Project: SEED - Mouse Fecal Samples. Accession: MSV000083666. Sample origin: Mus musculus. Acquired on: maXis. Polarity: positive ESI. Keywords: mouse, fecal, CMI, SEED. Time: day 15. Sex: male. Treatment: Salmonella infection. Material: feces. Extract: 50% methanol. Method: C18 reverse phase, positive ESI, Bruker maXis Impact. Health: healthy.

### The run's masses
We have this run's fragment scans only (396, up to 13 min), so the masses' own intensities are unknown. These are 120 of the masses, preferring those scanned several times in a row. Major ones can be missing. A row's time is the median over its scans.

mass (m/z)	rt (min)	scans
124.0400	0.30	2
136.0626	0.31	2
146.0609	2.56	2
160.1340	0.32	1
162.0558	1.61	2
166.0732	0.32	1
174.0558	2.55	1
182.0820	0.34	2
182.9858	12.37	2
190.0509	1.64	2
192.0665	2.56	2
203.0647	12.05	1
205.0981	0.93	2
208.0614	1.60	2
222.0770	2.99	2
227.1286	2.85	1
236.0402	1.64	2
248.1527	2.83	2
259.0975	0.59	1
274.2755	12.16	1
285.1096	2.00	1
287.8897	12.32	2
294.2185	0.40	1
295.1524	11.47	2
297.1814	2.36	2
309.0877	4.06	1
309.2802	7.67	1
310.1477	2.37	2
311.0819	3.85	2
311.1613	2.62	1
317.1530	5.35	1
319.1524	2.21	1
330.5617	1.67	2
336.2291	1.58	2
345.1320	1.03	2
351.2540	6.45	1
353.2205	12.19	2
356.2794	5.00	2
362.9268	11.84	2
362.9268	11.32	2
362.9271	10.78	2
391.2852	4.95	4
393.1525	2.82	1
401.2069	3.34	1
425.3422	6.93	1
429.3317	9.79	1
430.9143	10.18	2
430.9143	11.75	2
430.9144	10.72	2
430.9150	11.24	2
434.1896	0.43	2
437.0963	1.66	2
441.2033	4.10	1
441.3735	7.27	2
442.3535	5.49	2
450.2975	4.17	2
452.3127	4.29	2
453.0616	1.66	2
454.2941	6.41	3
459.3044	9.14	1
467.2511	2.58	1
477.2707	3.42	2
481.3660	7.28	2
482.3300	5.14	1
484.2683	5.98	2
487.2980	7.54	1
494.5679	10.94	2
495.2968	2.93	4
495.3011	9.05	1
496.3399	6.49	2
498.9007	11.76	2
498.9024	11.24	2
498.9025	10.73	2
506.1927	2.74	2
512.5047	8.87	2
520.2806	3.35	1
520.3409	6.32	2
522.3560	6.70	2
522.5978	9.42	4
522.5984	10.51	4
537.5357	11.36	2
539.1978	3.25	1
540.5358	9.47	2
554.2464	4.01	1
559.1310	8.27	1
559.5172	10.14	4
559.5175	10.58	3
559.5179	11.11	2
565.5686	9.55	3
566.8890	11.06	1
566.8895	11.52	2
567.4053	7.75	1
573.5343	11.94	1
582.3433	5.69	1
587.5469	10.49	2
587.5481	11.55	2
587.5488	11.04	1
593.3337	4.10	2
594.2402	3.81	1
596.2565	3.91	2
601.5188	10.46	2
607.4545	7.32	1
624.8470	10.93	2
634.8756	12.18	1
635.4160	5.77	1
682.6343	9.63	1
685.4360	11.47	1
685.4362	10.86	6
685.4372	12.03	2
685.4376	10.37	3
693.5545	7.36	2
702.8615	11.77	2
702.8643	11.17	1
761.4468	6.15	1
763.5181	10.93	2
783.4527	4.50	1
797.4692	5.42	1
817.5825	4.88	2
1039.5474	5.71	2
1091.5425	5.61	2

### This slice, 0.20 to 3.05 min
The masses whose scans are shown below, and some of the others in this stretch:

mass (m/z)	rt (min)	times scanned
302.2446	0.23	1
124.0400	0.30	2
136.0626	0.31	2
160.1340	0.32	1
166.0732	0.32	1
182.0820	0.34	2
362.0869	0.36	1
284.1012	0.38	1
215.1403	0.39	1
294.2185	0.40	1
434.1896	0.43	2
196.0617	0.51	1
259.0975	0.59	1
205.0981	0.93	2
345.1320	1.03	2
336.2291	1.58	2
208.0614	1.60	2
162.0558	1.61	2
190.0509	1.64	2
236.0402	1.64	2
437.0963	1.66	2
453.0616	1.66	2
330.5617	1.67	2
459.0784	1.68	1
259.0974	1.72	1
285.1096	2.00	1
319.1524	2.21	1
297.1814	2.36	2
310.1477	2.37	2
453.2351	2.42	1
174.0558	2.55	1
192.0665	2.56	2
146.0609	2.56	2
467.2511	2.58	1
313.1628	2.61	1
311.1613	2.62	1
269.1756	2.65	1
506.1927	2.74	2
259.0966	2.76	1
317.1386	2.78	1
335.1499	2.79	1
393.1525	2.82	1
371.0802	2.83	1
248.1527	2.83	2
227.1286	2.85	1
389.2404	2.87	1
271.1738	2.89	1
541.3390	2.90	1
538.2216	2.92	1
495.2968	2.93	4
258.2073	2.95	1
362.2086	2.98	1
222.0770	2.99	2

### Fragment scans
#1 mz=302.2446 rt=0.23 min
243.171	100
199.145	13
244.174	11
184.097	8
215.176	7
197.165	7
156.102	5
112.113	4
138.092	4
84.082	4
Best ion formula, uncertain: C15H32N3O3+.
Peaks: 243.171 = C12H23N2O3+ (C3H9N lost) | 215.176 = C11H23N2O2+ (C4H9NO lost) | 199.145 = C10H19N2O2+ | 197.165 = C11H21N2O+ | 156.102 = C8H14NO2+ | 138.092 = C8H12NO+ | 112.113 = C7H14N+ | 84.082 = C5H10N+

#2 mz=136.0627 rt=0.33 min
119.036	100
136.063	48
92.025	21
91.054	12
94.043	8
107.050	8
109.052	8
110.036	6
The ion is C5H6N5+. Likely class: Imidazopyrimidines. This scan alone may not settle the call.
Peaks: 136.063 = precursor | 119.036 = C5H3N4+ (NH3 lost) | 109.052 = C4H5N4+ (HCN lost) | 92.025 = C4H2N3+ (CH4N2 lost)

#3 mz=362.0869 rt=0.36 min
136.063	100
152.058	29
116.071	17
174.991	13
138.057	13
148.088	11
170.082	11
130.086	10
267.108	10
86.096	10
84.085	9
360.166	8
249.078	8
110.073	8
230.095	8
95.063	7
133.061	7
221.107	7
Candidate ion formulas, none certain: C11H17N5O7P+ 0.15. Fragments with one fitting formula: 148.088 C8H10N3+, 116.071 C5H10NO2+.

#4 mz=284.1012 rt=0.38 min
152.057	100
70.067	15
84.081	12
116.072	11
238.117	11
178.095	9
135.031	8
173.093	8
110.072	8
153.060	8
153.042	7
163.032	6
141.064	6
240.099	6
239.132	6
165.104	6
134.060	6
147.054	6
C10H14N5O5+; most likely C10H13N5O5 as [M+H]+. No structure assigned. Likely class: Purine nucleosides. This scan alone may not settle the call.
Peaks: 173.093 = C7H13N2O3+ | 165.104 = C9H13N2O+ | 153.042 = C5H5N4O2+ | 152.057 = C5H6N5O+ | 135.031 = C5H3N4O+ | 116.072 = C5H10NO2+ | 110.072 = C5H8N3+ | 84.081 = C5H10N+
Candidates for C10H13N5O5 [M+H]+, with the chance of each: 35% Guanosine, Nc1nc2c(ncn2C2OC(CO)C(O)C2O)c(=O)[nH]1 | 65% something else

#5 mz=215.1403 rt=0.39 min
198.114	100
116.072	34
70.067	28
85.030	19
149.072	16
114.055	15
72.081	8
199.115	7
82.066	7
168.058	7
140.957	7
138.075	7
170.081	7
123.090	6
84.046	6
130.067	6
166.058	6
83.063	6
Best ion formula, uncertain: C10H19N2O3+.
Peaks: 198.114 = C10H16NO3+ (NH3 lost) | 170.081 = C8H12NO3+ (C2H7N lost) | 149.072 = C8H9N2O+ | 130.067 = C9H8N+ | 116.072 = C5H10NO2+ (C5H9NO lost) | 114.055 = C5H8NO2+ | 82.066 = C5H8N+ | 72.081 = C4H10N+

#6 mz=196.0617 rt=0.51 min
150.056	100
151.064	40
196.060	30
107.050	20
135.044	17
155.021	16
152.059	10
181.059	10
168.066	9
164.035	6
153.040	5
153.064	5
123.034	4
Candidate ion formulas, none certain: C9H10NO4+ 0.88. The first would be C9H9NO4 as [M+H]+. If C9H10NO4+: fragments: 168.066 C8H10NO3+, 164.035 C8H6NO3+, 150.056 C8H8NO2+, 135.044 C8H7O2+, 107.050 C7H7O+. Neutral losses: CH2O2 to 150.056.

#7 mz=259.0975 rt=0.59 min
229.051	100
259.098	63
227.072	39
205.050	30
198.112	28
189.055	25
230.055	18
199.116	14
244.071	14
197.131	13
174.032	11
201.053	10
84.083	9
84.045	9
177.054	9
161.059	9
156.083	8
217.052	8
C15H15O4+; most likely C15H14O4 as [M+H]+. No structure assigned. Likely class: Coumarins and derivatives.
Peaks: 259.098 = precursor | 229.051 = C13H9O4+ (C2H6 lost) | 227.072 = C14H11O3+ (CH4O lost) | 205.050 = C11H9O4+ (C4H6 lost) | 189.055 = C11H9O3+ (C4H6O lost) | 174.032 = C10H6O3+•
Candidates for C15H14O4 [M+H]+, with the chance of each: 29% Xanthoxyletin, COc1c2c(cc3oc(=O)ccc13)OC(C)(C)C=C2 | 14% 5-Methoxyseselin, COc1cc2c(c3oc(=O)ccc13)C=CC(C)(C)O2 | 5% Alloxanthoxyletin, COc1cc2oc(=O)ccc2c2c1C=CC(C)(C)O2 | 52% something else

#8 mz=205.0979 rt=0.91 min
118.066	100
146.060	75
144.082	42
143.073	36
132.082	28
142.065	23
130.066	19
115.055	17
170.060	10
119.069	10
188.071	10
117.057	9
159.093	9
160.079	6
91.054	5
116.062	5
C11H12N2O2, seen as [M+H]+. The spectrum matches Tryptophan, NC(Cc1c[nH]c2ccccc12)C(=O)O (MSI level 2). Stereochemistry is not determined. Belongs to Organoheterocyclic compounds > Indoles and derivatives.
Peaks: 188.071 = C11H10NO2+ (NH3 lost) | 170.060 = C11H8NO+ (H2O + NH3 lost) | 159.093 = C10H11N2+ tryptophan immonium | 146.060 = C9H8NO+ (C2H5NO lost) | 144.082 = C10H10N+ (CH3NO2 lost) | 143.073 = C10H9N+• | 142.065 = C10H8N+ (CH5NO2 lost) | 132.082 = C9H10N+ (*Cc1c[nH]c2ccccc12) | 130.066 = C9H8N+ indolylmethyl (quinolinium) | 118.066 = C8H8N+ (*c1c[nH]c2ccccc12) | 115.055 = C9H7+ (C2H6N2O2 lost) | 91.054 = C7H7+

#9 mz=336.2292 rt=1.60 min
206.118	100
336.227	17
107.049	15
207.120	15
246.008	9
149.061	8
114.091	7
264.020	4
C18H30N3O3+; most likely C18H29N3O3 as [M+H]+. No structure assigned. Likely class: Phenols.
Peaks: 336.227 = precursor | 206.118 = C12H16NO2+ | 149.061 = C9H9O2+ | 114.091 = C6H12NO+ | 107.049 = C7H7O+
Candidates for C18H29N3O3 [M+H]+, with the chance of each: 22% CC(=O)NCCCCNCCCNC(=O)CCc1ccc(O)cc1 (in silico) | 78% something else

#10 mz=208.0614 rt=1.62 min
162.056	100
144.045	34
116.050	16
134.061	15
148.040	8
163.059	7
C10H10NO4+; most likely C10H9NO4 as [M+H]+. No structure assigned. Likely class: Indoles and derivatives.
Peaks: 162.056 = C9H8NO2+ (CH2O2 lost) | 148.040 = C8H6NO2+ (C2H4O2 lost) | 144.045 = C9H6NO+ (CH2O2 + H2O lost) | 134.061 = C8H8NO+ (C2H2O3 lost) | 116.050 = C8H6N+ (C2H4O4 lost)
Candidates for C10H9NO4 [M+H]+, with the chance of each: 14% 2-(7-hydroxy-2-oxo-1,3-dihydroindol-3-yl)acetic acid, O=C(O)CC1C(=O)Nc2c(O)cccc21 | 5% 2-(6-hydroxy-2-oxo-1,3-dihydroindol-3-yl)acetic acid, O=C(O)CC1C(=O)Nc2cc(O)ccc21 | 3% 2-(5-hydroxy-2-oxo-1,3-dihydroindol-3-yl)acetic acid, O=C(O)CC1C(=O)Nc2ccc(O)cc21 (in silico) | 78% something else

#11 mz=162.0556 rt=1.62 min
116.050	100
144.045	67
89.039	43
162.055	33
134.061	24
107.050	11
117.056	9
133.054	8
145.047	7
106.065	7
The ion is C9H8NO2+. Likely class: Quinolines and derivatives.
Peaks: 162.055 = precursor | 144.045 = C9H6NO+ (H2O lost) | 134.061 = C8H8NO+ (CO lost) | 116.050 = C8H6N+ (CH2O2 lost) | 107.050 = C7H7O+ (C2HNO lost) | 106.065 = C7H8N+ (C2O2 lost) | 89.039 = C7H5+ (C2H3NO2 lost)

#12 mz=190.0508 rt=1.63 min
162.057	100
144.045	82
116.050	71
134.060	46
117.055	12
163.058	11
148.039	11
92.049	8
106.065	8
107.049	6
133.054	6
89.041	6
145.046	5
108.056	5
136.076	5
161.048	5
Appears at about the same time as scan 10, and together they fit one molecule, C10H9NO4, as [M+H]+ there and [M+H-H2O]+ here. The ion is then C10H8NO3+.

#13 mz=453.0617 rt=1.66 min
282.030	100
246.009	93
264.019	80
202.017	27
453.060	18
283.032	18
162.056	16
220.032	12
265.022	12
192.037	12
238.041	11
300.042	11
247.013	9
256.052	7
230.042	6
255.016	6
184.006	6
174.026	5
Candidate ion formulas, none certain: C18H17N2O10S+ 0.30.

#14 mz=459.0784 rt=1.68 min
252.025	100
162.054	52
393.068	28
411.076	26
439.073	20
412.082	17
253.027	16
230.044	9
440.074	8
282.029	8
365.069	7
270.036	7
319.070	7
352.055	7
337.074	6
Neutral losses: HF to 439.073, CH4S to 411.076.

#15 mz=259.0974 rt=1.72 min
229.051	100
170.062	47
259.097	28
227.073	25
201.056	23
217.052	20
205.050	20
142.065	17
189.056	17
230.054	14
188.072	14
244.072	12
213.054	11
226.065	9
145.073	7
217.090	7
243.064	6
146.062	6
Likely metal adduct ion.

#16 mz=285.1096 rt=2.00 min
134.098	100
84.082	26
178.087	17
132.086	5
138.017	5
Candidate ion formulas, none certain: C12H17N2O6+ 0.49; C13H21N2OS2+ 0.09.

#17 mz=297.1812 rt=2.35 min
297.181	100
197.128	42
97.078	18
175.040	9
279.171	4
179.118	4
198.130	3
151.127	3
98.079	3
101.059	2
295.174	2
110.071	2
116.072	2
Best ion formula, uncertain: C15H25N2O4+. This scan alone may not settle the call.

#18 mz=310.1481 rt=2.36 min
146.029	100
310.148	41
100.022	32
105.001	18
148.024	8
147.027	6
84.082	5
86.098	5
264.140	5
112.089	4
Candidate ion formulas, none certain: C16H24NO3S+ 0.85. The first would be C16H23NO3S as [M+H]+. If C16H24NO3S+: assigned ions: 147.027 C9H7S+, 146.029 C5H8NO2S+, 105.001 C3H5O2S+, 100.022 C4H6NS+, 84.082 C5H10N+.

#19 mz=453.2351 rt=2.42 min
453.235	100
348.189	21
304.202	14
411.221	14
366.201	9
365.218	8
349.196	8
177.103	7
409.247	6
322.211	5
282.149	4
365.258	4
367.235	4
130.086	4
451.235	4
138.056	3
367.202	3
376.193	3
Best ion formula, uncertain: C21H33N4O7+.
Peaks: 453.235 = precursor | 409.247 = C20H33N4O5+ (CO2 lost) | 367.235 = C18H31N4O4+ (C3H2O3 lost) | 365.258 = C19H33N4O3+ (C2O4 lost) | 304.202 = C17H26N3O2+ | 282.149 = C18H20NO2+ | 177.103 = C10H13N2O+ | 138.056 = C7H8NO2+

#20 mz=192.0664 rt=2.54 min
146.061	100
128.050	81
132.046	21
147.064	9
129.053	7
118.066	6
Level 2: (2-oxo-2,3-dihydro-1H-indol-3-yl)acetic acid | C10H9NO3 | [M+H]+ | O=C(O)CC1C(O)=Nc2ccccc21. Compound class: Organoheterocyclic compounds / Indoles and derivatives.
Peaks: 146.061 = C9H8NO+ (CH2O2 lost) | 132.046 = C8H6NO+ (*C1C(O)=Nc2ccccc21) | 128.050 = C9H6N+ (CH2O2 + H2O lost) | 118.066 = C8H8N+ (C2H2O3 lost)

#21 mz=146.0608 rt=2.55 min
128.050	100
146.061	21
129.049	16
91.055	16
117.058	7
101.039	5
The ion is C9H8NO+. Likely class: Isoquinolines and derivatives. Possibly formed in the source.
Peaks: 146.061 = precursor | 128.050 = C9H6N+ (H2O lost) | 101.039 = C8H5+ (CH3NO lost) | 91.055 = C7H7+ (C2HNO lost)

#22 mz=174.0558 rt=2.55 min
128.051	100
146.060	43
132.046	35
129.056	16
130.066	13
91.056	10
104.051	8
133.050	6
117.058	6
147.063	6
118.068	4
Elutes with scan 20, and together they fit one molecule, C10H9NO3, as [M+H]+ there and [M+H-H2O]+ here. The ion is then C10H8NO2+.
Peaks: 146.060 = C9H8NO+ (CO lost) | 132.046 = C8H6NO+ (C2H2O lost) | 130.066 = C9H8N+ (CO2 lost) | 128.051 = C9H6N+ (CH2O2 lost)

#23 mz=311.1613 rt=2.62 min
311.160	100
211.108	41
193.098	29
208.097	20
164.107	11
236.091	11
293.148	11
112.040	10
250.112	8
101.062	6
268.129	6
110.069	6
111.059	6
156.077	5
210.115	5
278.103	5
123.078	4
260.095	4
Candidate ion formulas, none certain: C15H23N2O5+ 0.75. The first would be C15H22N2O5 as [M+H]+. If C15H23N2O5+: assigned ions: 211.108 C10H15N2O3+, 210.115 C11H16NO3+, 208.097 C11H14NO3+, 193.098 C10H13N2O2+, 123.078 C3H11N2O3+, 112.040 C5H6NO2+.

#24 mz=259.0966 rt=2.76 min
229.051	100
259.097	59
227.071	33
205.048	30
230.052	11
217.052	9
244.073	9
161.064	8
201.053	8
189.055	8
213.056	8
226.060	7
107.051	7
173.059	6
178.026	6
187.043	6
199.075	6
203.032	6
C15H15O4+; most likely C15H14O4 as [M+H]+. No structure assigned.
Peaks: 259.097 = precursor | 229.051 = C13H9O4+ (C2H6 lost) | 227.071 = C14H11O3+ (CH4O lost) | 217.052 = C12H9O4+ (C3H6 lost) | 213.056 = C13H9O3+ (C2H6O lost) | 189.055 = C11H9O3+ (C4H6O lost)
Candidates for C15H14O4 [M+H]+, with the chance of each: 24% Xanthoxyletin, COc1c2c(cc3oc(=O)ccc13)OC(C)(C)C=C2 | 7% 5-Methoxyseselin, COc1cc2c(c3oc(=O)ccc13)C=CC(C)(C)O2 | 69% something else

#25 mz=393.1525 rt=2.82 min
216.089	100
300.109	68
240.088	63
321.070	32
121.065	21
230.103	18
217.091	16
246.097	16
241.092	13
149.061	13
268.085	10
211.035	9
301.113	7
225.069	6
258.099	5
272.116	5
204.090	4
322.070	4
[M+H]+ of C16H20N6O6; best candidate, uncertain: COC(=O)NC(C(=O)OC)C(O)Cc1c(C)nc2n(C)c3nc[nH]c3c(=O)n12.
Peaks: 321.070 = C12H11N5O6+• | 300.109 = C14H14N5O3+ (C2H7NO3 lost) | 240.088 = C11H14NO5+ | 230.103 = C10H16NO5+ | 204.090 = C9H10N5O+ | 149.061 = C9H9O2+ | 121.065 = C8H9O+
Candidates for C16H20N6O6 [M+H]+, with the chance of each: 63% COC(=O)NC(C(=O)OC)C(O)Cc1c(C)nc2n(C)c3nc[nH]c3c(=O)n12 | 3% COC(=O)NC(CC(O)c1c(C)nc2n(C)c3nc[nH]c3c(=O)n12)C(=O)OC (in silico) | 34% something else

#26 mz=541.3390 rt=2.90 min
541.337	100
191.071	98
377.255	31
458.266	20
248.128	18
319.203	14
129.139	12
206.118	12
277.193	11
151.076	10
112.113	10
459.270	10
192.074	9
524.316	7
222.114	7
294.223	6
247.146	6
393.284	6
Candidate ion formulas, none certain: C30H45N4O5+ 0.33. Fragments with one fitting formula: 129.139 C7H17N2+, 112.113 C7H14N+.

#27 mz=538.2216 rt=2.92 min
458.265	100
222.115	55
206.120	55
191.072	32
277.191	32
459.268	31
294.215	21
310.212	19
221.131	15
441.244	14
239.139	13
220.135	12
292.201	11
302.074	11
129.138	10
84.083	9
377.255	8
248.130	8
C25H36N3O8S+; most likely C25H35N3O8S as [M+H]+. No structure assigned.
Peaks: 458.265 = C25H36N3O5+ (SO3 lost) | 302.074 = C15H14N2O3S+• | 277.191 = C16H25N2O2+ | 248.130 = C14H18NO3+ | 222.115 = C12H16NO3+ | 220.135 = C13H18NO2+ | 206.120 = C12H16NO2+ | 191.072 = C11H11O3+

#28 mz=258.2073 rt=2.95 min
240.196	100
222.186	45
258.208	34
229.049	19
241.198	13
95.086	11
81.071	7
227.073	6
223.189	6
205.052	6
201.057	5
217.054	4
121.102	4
C14H28NO3+; most likely C14H27NO3 as [M+H]+. No structure assigned.
Peaks: 258.208 = precursor | 240.196 = C14H26NO2+ (H2O lost) | 222.186 = C14H24NO+ (2 H2O lost) | 121.102 = C9H13+ | 95.086 = C7H11+ | 81.071 = C6H9+
Candidates for C14H27NO3 [M+H]+, with the chance of each: 20% CC1NC(CCCCCCCC(=O)O)CCC1O | 80% something else

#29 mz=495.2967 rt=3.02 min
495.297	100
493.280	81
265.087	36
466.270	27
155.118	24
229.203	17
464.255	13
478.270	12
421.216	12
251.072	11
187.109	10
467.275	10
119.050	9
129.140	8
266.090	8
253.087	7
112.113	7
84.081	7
C28H39N4O4+; most likely C28H38N4O4 as [M+H]+. No structure assigned. This scan alone may not settle the call.
Peaks: 495.297 = precursor | 478.270 = C28H36N3O4+ (NH3 lost) | 466.270 = C27H36N3O4+ (CH3N lost) | 464.255 = C27H34N3O4+ (CH5N lost) | 421.216 = C25H29N2O4+ (C3H10N2 lost) | 265.087 = C17H13O3+ | 253.087 = C16H13O3+ | 251.072 = C16H11O3+ | 229.203 = C11H25N4O+ | 187.109 = C8H15N2O3+ | 155.118 = C8H15N2O+ | 129.140 = C7H17N2+ | 119.050 = C8H7O+ | 112.113 = C7H14N+ | 84.081 = C5H10N+
Candidates for C28H38N4O4 [M+H]+, with the chance of each: 11% O=C1CC2NCCCNCCCCN(CCCN1)C(=O)CCc1ccc(O)c(c1)Oc1ccc2cc1 (in silico) | 3% O=C1CC2NCCCNCCCCN(CCCN1)C(=O)C(Cc1ccc(O)cc1)c1cc2ccc1O (in silico) | 86% something else

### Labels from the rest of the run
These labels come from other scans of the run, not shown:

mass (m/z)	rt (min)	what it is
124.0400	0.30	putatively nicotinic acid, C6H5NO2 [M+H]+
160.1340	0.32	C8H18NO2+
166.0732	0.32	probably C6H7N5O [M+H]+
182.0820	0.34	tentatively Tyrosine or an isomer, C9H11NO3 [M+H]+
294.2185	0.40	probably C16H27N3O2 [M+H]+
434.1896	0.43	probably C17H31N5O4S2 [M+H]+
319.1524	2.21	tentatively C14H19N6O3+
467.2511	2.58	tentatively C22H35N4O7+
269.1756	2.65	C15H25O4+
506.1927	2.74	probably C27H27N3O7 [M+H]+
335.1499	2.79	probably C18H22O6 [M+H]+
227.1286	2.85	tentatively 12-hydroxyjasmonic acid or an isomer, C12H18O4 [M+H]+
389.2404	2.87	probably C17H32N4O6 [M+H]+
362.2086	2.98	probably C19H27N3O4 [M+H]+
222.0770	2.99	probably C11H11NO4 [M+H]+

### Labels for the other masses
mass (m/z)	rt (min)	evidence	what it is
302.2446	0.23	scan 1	tentatively C15H32N3O3+
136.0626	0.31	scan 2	probably C5H6N5+
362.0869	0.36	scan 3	unassigned
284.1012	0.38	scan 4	probably C10H13N5O5 [M+H]+
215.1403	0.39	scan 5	tentatively C10H19N2O3+
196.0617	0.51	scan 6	unassigned
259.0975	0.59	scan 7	probably C15H14O4 [M+H]+
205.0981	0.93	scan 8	putatively Tryptophan, C11H12N2O2 [M+H]+
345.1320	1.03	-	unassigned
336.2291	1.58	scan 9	probably C18H29N3O3 [M+H]+
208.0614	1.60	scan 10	probably C10H9NO4 [M+H]+
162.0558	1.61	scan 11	C9H8NO2+
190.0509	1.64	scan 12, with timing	probably [M+H-H2O]+ of the molecule that gives 208.0614 (C10H9NO4)
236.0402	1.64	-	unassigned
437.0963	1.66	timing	probably [2M+Na]+ of the molecule that gives 208.0614 (C10H9NO4)
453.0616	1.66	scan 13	unassigned
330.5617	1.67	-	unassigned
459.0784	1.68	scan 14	unassigned
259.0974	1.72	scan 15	probably a metal adduct ion
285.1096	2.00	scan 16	unassigned
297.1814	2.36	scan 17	tentatively C15H25N2O4+
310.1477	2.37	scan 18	unassigned
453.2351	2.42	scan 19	tentatively C21H33N4O7+
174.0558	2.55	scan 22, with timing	probably [M+H-H2O]+ of the molecule that gives 192.0665 (putatively (2-oxo-2,3-dihydro-1H-indol-3-yl)acetic acid)
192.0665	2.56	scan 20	putatively (2-oxo-2,3-dihydro-1H-indol-3-yl)acetic acid, C10H9NO3 [M+H]+
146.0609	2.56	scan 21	C9H8NO+
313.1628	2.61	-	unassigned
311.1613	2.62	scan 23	unassigned
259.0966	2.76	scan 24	probably C15H14O4 [M+H]+
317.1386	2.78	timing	probably [M+H-H2O]+ of the molecule that gives 335.1499 (C18H22O6)
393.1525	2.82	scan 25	tentatively COC(=O)NC(C(=O)OC)C(O)Cc1c(C)nc2n(C)c3nc[nH]c3c(=O)n12, C16H20N6O6 [M+H]+
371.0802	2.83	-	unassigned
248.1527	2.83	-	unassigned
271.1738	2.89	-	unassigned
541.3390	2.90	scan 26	unassigned
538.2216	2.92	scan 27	probably C25H35N3O8S [M+H]+
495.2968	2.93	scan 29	probably C28H38N4O4 [M+H]+
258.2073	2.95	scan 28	probably C14H27NO3 [M+H]+

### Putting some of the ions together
- At 1.60 min, 3 masses probably come from one molecule, C10H9NO4: 208.0614 [M+H]+, 190.0509 [M+H-H2O]+ and 437.0963 [2M+Na]+.
- At 2.56 min, 2 masses probably come from one molecule, putatively (2-oxo-2,3-dihydro-1H-indol-3-yl)acetic acid (C10H9NO3): 192.0665 [M+H]+ and 174.0558 [M+H-H2O]+.
- At 2.79 min, 2 masses probably come from one molecule, C18H22O6: 335.1499 [M+H]+ and 317.1386 [M+H-H2O]+.